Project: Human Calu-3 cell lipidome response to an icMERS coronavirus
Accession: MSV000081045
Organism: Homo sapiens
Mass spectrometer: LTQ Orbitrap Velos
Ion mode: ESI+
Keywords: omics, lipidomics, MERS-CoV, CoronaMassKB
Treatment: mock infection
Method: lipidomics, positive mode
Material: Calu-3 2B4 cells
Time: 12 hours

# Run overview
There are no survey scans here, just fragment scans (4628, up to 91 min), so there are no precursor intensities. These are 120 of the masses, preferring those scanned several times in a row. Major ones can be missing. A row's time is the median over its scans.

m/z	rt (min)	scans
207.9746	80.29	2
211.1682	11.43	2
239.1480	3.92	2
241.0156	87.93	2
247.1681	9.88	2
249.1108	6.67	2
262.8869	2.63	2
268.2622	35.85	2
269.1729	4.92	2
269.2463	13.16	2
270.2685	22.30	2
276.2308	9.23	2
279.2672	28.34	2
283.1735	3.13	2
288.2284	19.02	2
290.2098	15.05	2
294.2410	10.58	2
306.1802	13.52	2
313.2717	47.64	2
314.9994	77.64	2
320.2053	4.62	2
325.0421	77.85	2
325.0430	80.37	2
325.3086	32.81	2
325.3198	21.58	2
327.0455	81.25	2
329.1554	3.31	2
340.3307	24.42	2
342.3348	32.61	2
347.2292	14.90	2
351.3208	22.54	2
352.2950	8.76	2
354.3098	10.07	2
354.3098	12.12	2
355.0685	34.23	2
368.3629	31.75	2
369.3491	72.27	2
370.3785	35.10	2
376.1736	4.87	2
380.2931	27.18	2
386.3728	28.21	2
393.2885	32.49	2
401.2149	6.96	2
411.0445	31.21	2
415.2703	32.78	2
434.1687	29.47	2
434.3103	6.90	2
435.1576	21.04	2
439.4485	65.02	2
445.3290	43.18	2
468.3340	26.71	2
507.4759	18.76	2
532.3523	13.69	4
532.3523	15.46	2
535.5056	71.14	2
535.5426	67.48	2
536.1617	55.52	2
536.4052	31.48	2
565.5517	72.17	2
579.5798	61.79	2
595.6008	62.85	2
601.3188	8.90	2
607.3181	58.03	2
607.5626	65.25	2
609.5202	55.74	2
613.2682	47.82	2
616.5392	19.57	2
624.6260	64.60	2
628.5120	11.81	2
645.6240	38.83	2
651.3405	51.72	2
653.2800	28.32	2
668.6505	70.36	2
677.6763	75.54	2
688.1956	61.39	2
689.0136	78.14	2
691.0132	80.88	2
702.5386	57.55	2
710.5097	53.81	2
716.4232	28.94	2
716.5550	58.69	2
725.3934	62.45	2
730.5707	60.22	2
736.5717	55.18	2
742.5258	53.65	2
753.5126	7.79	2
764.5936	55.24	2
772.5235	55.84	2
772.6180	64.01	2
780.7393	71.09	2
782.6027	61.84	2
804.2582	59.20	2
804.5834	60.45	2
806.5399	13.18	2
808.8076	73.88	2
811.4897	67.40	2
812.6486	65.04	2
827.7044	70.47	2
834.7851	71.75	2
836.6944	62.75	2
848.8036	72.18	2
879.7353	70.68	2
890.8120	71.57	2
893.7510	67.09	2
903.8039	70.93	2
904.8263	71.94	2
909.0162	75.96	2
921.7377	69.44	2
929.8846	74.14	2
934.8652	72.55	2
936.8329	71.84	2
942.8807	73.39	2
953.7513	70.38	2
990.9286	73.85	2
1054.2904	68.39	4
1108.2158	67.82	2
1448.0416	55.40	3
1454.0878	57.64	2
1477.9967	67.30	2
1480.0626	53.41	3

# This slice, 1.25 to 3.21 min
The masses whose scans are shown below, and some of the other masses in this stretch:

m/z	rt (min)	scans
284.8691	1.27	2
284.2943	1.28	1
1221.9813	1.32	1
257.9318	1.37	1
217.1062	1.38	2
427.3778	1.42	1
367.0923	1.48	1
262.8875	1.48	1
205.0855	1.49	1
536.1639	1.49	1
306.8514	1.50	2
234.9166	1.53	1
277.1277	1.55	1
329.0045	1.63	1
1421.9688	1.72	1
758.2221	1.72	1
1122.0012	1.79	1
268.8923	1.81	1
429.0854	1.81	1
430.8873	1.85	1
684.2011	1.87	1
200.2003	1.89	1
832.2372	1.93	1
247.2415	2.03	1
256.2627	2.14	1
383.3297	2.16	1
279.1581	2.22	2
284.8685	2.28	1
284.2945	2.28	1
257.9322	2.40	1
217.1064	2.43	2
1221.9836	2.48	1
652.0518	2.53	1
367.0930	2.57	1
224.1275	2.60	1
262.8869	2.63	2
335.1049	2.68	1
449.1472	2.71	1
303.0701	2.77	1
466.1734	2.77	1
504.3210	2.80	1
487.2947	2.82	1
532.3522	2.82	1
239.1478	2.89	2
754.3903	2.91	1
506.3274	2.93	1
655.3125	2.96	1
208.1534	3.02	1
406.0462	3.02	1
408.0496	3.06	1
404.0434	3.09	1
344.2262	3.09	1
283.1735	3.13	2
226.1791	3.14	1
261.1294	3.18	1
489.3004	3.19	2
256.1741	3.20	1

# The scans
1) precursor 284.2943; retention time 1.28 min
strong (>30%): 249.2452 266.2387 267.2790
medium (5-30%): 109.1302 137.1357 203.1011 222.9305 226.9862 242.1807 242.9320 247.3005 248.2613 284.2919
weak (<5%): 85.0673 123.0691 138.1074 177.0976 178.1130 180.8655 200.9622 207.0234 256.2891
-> Best ion formula, uncertain: C18H38NO+. This scan alone may not settle the call. Much of the strong signal is not assigned to this ion.

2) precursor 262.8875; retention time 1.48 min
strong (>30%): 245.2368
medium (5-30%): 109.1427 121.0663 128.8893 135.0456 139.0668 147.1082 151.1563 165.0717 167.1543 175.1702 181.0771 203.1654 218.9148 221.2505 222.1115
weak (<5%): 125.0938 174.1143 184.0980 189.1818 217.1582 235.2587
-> Reads as inorganic or metal-containing ion. This scan alone may not settle the call. Confidence 0.78.

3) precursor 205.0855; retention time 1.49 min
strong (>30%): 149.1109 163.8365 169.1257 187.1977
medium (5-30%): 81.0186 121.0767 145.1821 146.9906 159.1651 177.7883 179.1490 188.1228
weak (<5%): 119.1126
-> Reads as inorganic or metal-containing ion. This scan alone may not settle the call. Confidence 0.76.

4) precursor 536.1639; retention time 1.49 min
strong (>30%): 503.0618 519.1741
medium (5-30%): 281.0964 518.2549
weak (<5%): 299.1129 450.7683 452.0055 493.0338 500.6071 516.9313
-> Reads as siloxane background ion. This scan alone may not settle the call. Confidence 0.93.

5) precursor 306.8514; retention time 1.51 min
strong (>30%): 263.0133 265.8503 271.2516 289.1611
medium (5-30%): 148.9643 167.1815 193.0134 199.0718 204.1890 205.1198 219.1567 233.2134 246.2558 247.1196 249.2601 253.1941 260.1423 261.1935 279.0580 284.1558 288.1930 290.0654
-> Reads as inorganic or metal-containing ion. This scan alone may not settle the call. Confidence 0.75.

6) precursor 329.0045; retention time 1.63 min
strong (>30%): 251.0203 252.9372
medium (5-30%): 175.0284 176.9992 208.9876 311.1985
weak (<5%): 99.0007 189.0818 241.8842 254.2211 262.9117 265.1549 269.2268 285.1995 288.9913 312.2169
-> Reads as inorganic or metal-containing ion. This scan alone may not settle the call. Confidence 0.67.

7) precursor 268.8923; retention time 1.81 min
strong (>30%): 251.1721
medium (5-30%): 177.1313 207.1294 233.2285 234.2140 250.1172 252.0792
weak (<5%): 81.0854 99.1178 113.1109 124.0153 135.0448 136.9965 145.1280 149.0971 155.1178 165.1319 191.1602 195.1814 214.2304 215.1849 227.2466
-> Reads as inorganic or metal-containing ion. This scan alone may not settle the call. Confidence 0.78.

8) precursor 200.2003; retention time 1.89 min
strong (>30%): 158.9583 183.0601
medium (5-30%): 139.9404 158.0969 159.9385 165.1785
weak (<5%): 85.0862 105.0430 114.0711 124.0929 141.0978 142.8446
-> Best ion formula, uncertain: C12H26NO+. This scan alone may not settle the call. Much of the strong signal is not assigned to this ion.

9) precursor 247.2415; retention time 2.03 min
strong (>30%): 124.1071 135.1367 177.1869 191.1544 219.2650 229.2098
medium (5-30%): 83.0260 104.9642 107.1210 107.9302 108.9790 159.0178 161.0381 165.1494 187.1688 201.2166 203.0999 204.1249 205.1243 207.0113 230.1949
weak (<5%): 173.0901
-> Best ion formula, uncertain: C18H31+. Possibly formed in the source. Much of the strong signal is not assigned to this ion.

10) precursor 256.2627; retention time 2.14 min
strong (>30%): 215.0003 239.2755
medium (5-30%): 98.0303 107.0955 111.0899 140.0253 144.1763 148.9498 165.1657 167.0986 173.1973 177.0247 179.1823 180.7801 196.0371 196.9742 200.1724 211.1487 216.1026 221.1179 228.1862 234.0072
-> Best ion formula, uncertain: C16H34NO+. This scan alone may not settle the call. Much of the strong signal is not assigned to this ion.

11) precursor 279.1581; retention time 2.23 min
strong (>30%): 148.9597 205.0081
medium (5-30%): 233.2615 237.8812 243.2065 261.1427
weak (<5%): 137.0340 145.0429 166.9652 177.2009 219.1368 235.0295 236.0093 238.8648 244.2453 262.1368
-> Best ion formula, uncertain: C16H23O4+. This scan alone may not settle the call. Much of the strong signal is not assigned to this ion.

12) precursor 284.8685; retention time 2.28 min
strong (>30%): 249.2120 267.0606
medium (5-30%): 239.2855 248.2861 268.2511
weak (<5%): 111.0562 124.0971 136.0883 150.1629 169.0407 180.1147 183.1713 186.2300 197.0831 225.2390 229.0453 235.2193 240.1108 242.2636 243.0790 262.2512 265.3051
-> Reads as inorganic or metal-containing ion. This scan alone may not settle the call. Confidence 0.78.

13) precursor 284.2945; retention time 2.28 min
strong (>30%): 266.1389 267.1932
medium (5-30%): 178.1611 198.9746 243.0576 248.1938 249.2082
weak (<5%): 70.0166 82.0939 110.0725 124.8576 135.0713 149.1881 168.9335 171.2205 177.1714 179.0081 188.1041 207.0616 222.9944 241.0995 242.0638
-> Best ion formula, uncertain: C18H38NO+. This scan alone may not settle the call. Much of the strong signal is not assigned to this ion.

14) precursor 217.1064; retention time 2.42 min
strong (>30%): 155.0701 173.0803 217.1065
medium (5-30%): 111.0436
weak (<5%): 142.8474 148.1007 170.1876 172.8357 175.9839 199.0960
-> Formula C10H16O5 ([M+H]+), rings plus double bonds: 3. No structure assigned.
Peak formulas, by exact mass: 217.1065 precursor; 199.0960 C10H15O4+ (loss of H2O); 173.0803 C8H13O4+ (loss of C2H4O); 155.0701 C8H11O3+ (loss of C2H6O2); 111.0436 C6H7O2+

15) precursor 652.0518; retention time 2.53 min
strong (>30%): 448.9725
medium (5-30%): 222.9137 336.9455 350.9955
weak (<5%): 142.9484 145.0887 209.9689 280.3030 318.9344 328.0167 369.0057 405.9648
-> Reads as inorganic or metal-containing ion. Confidence 0.80.

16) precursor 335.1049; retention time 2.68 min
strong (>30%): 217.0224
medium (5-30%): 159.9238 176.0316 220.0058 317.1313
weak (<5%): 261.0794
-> Ion formula C16H19N2O4S+; adduct and structure open. This scan alone may not settle the call.

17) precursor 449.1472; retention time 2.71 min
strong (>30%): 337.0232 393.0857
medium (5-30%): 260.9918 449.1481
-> Best ion formula, uncertain: C19H31O8P2+. This scan alone may not settle the call. Confidence 0.71.
Peak formulas, by exact mass: 449.1481 precursor; 393.0857 C15H23O8P2+ (loss of C4H8); 337.0232 C11H15O8P2+; 260.9918 C5H11O8P2+
Ranked candidates for C19H30O8P2 [M+H]+: CC(C)(C)c1ccc(OP2(=O)OCC3(COP(=O)(O)OC3)CO2)c(C(C)(C)C)c1: 0.32; something else: 0.68

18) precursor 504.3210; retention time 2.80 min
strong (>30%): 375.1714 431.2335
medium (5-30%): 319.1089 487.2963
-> Best ion formula, uncertain: C29H47NO4P+. Confidence 0.59.
Peak formulas, by exact mass: 487.2963 C29H44O4P+ (loss of NH3); 431.2335 C25H36O4P+ (loss of C4H11N); 375.1714 C21H28O4P+; 319.1089 C17H20O4P+
Ranked candidates for C29H43O4P [M+NH4]+: CC(C)(C)c1cc2c(c(C(C)(C)C)c1)OP(=O)(O)Oc1c(cc(C(C)(C)C)cc1C(C)(C)C)C2: 0.47; something else: 0.53

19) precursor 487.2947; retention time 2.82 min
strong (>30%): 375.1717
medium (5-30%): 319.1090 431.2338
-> [M+H]+ of C29H43O4P; best candidate, uncertain: CC(C)(C)c1cc2c(c(C(C)(C)C)c1)OP(=O)(O)Oc1c(cc(C(C)(C)C)cc1C(C)(C)C)C2. Confidence 0.54.
Peak formulas, by exact mass: 431.2338 C25H36O4P+ (loss of C4H8); 375.1717 C21H28O4P+; 319.1090 C17H20O4P+
Ranked candidates for C29H43O4P [M+H]+: CC(C)(C)c1cc2c(c(C(C)(C)C)c1)OP(=O)(O)Oc1c(cc(C(C)(C)C)cc1C(C)(C)C)C2: 0.54; CC(C)(C)c1ccc2c(C(C)(C)C)c1Cc1c(C(C)(C)C)ccc(c1C(C)(C)C)OP(=O)(O)O2: 0.04; COP1(=O)Oc2c(cc(C(C)(C)C)cc2C(C)(C)C)-c2cc(C(C)(C)C)cc(C(C)(C)C)c2O1: 0.04; CC(C)(C)c1cc2c(c(C(C)(C)C)c1)Cc1c(cc(C(C)(C)C)cc1C(C)(C)C)OP(=O)(O)O2: 0.04; something else: 0.34

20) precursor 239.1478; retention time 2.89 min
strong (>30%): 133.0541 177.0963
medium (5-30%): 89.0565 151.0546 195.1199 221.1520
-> Ion formula C10H23O6+; adduct and structure open. This scan alone may not settle the call. Much of the strong signal is not assigned to this ion.

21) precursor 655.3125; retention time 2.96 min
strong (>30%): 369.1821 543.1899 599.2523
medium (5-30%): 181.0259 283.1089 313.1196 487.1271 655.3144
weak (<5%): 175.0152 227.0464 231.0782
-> Formula candidates: C40H44N2NaO5+ 0.21. Losses from the precursor: C4H8 to 599.2523.

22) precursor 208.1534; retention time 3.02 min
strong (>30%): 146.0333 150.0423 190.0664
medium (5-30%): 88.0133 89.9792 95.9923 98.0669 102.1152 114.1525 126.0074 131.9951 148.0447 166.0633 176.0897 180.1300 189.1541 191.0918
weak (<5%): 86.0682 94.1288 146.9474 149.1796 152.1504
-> Best ion formula, uncertain: C9H22NO4+. This scan alone may not settle the call. Much of the strong signal is not assigned to this ion.

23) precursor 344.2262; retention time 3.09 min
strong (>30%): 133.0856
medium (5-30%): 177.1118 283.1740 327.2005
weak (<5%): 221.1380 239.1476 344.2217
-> [M+NH4]+ of C14H30O8: heptaethylene glycol, OCCOCCOCCOCCOCCOCCOCCO. Confidence 0.99.
Peak formulas, by exact mass: 327.2005 C14H31O8+ (loss of NH3); 283.1740 C12H27O7+ (loss of C2H7NO); 239.1476 C10H23O6+; 177.1118 C8H17O4+; 133.0856 C6H13O3+
Ranked candidates for C14H30O8 [M+NH4]+: heptaethylene glycol, OCCOCCOCCOCCOCCOCCOCCO: 0.99; something else: 0.01

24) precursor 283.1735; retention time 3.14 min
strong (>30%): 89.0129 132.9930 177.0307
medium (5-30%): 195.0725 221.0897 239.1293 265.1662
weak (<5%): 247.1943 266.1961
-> Ion formula C12H27O7+; adduct and structure open. This scan alone may not settle the call. Much of the strong signal is not assigned to this ion.

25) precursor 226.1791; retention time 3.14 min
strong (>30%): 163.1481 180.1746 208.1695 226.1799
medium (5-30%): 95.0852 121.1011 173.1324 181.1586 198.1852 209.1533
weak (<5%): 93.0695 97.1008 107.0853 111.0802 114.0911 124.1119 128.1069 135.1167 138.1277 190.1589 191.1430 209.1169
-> Ion formula C13H24NO2+; adduct and structure open. Confidence 0.99.
Peak formulas, by exact mass: 226.1799 precursor; 209.1533 C13H21O2+ (loss of NH3); 208.1695 C13H22NO+ (loss of H2O); 198.1852 C12H24NO+ (loss of CO); 191.1430 C13H19O+ (loss of H2O + NH3); 190.1589 C13H20N+ (loss of 2 H2O); 181.1586 C12H21O+ (loss of CH3NO); 180.1746 C12H22N+ (loss of CH2O2); 173.1324 C13H17+ (loss of 2 H2O + NH3); 163.1481 C12H19+ (loss of CH5NO2); 138.1277 C9H16N+ (loss of C4H8O2); 124.1119 C8H14N+; 121.1011 C9H13+; 114.0911 C6H12NO+; 111.0802 C7H11O+; 107.0853 C8H11+; 97.1008 C7H13+; 95.0852 C7H11+

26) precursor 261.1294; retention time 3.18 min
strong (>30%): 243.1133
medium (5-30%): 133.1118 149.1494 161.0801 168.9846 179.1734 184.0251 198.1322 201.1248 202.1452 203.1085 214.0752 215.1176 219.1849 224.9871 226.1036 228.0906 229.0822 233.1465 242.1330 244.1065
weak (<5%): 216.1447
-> Ion formula C10H22NaO6+; adduct and structure open. This ion alone may not settle the call. Much of the strong signal is not assigned to this ion.

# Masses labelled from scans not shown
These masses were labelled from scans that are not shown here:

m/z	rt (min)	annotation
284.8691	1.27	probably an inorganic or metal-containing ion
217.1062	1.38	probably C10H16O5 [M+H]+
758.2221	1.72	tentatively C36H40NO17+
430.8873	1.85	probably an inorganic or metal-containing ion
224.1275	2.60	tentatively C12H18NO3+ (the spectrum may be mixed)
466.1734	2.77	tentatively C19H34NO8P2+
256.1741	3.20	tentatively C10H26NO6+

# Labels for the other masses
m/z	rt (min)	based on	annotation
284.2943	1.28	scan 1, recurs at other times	tentatively C18H38NO+ (the spectrum may be mixed) (perhaps background, or a peak's tail)
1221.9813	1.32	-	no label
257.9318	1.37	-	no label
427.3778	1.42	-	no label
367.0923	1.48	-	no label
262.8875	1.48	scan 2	probably an inorganic or metal-containing ion
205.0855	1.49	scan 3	probably an inorganic or metal-containing ion
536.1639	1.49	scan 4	probably a siloxane background ion
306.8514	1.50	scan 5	probably an inorganic or metal-containing ion
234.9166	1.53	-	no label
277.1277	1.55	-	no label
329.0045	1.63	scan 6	probably an inorganic or metal-containing ion
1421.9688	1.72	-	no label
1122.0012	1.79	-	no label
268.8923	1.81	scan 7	probably an inorganic or metal-containing ion
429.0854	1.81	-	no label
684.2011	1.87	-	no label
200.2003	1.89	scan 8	tentatively C12H26NO+ (the spectrum may be mixed)
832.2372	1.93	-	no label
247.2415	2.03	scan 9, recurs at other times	tentatively C18H31+ (the spectrum may be mixed) (perhaps background, or a peak's tail)
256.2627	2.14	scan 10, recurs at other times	tentatively C16H34NO+ (the spectrum may be mixed) (perhaps background, or a peak's tail)
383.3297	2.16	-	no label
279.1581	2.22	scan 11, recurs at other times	tentatively C16H23O4+ (the spectrum may be mixed) (perhaps background, or a peak's tail)
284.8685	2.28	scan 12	probably an inorganic or metal-containing ion
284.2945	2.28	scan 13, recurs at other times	tentatively C18H38NO+ (the spectrum may be mixed) (perhaps background, or a peak's tail)
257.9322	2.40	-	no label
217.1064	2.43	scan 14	probably C10H16O5 [M+H]+
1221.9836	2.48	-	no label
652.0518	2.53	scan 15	probably an inorganic or metal-containing ion
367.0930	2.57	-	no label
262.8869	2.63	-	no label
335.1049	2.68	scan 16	probably C16H19N2O4S+
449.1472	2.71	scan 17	tentatively C19H31O8P2+
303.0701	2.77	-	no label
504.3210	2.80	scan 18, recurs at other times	tentatively C29H47NO4P+ (perhaps background, or a peak's tail)
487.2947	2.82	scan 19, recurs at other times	tentatively CC(C)(C)c1cc2c(c(C(C)(C)C)c1)OP(=O)(O)Oc1c(cc(C(C)(C)C)cc1C(C)(C)C)C2, C29H43O4P [M+H]+, usually a lab contaminant (perhaps background, or a peak's tail)
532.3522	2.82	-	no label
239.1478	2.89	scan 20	probably C10H23O6+ (the spectrum may be mixed)
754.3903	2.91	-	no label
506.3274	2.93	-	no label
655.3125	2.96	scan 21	no label
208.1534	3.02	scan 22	tentatively C9H22NO4+ (the spectrum may be mixed)
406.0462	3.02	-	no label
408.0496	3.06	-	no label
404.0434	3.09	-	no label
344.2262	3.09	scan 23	heptaethylene glycol, C14H30O8 [M+NH4]+, usually a lab contaminant
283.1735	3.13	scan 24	probably C12H27O7+ (the spectrum may be mixed)
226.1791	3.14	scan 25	C13H24NO2+
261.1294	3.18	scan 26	probably C10H22NaO6+ (the spectrum may be mixed)
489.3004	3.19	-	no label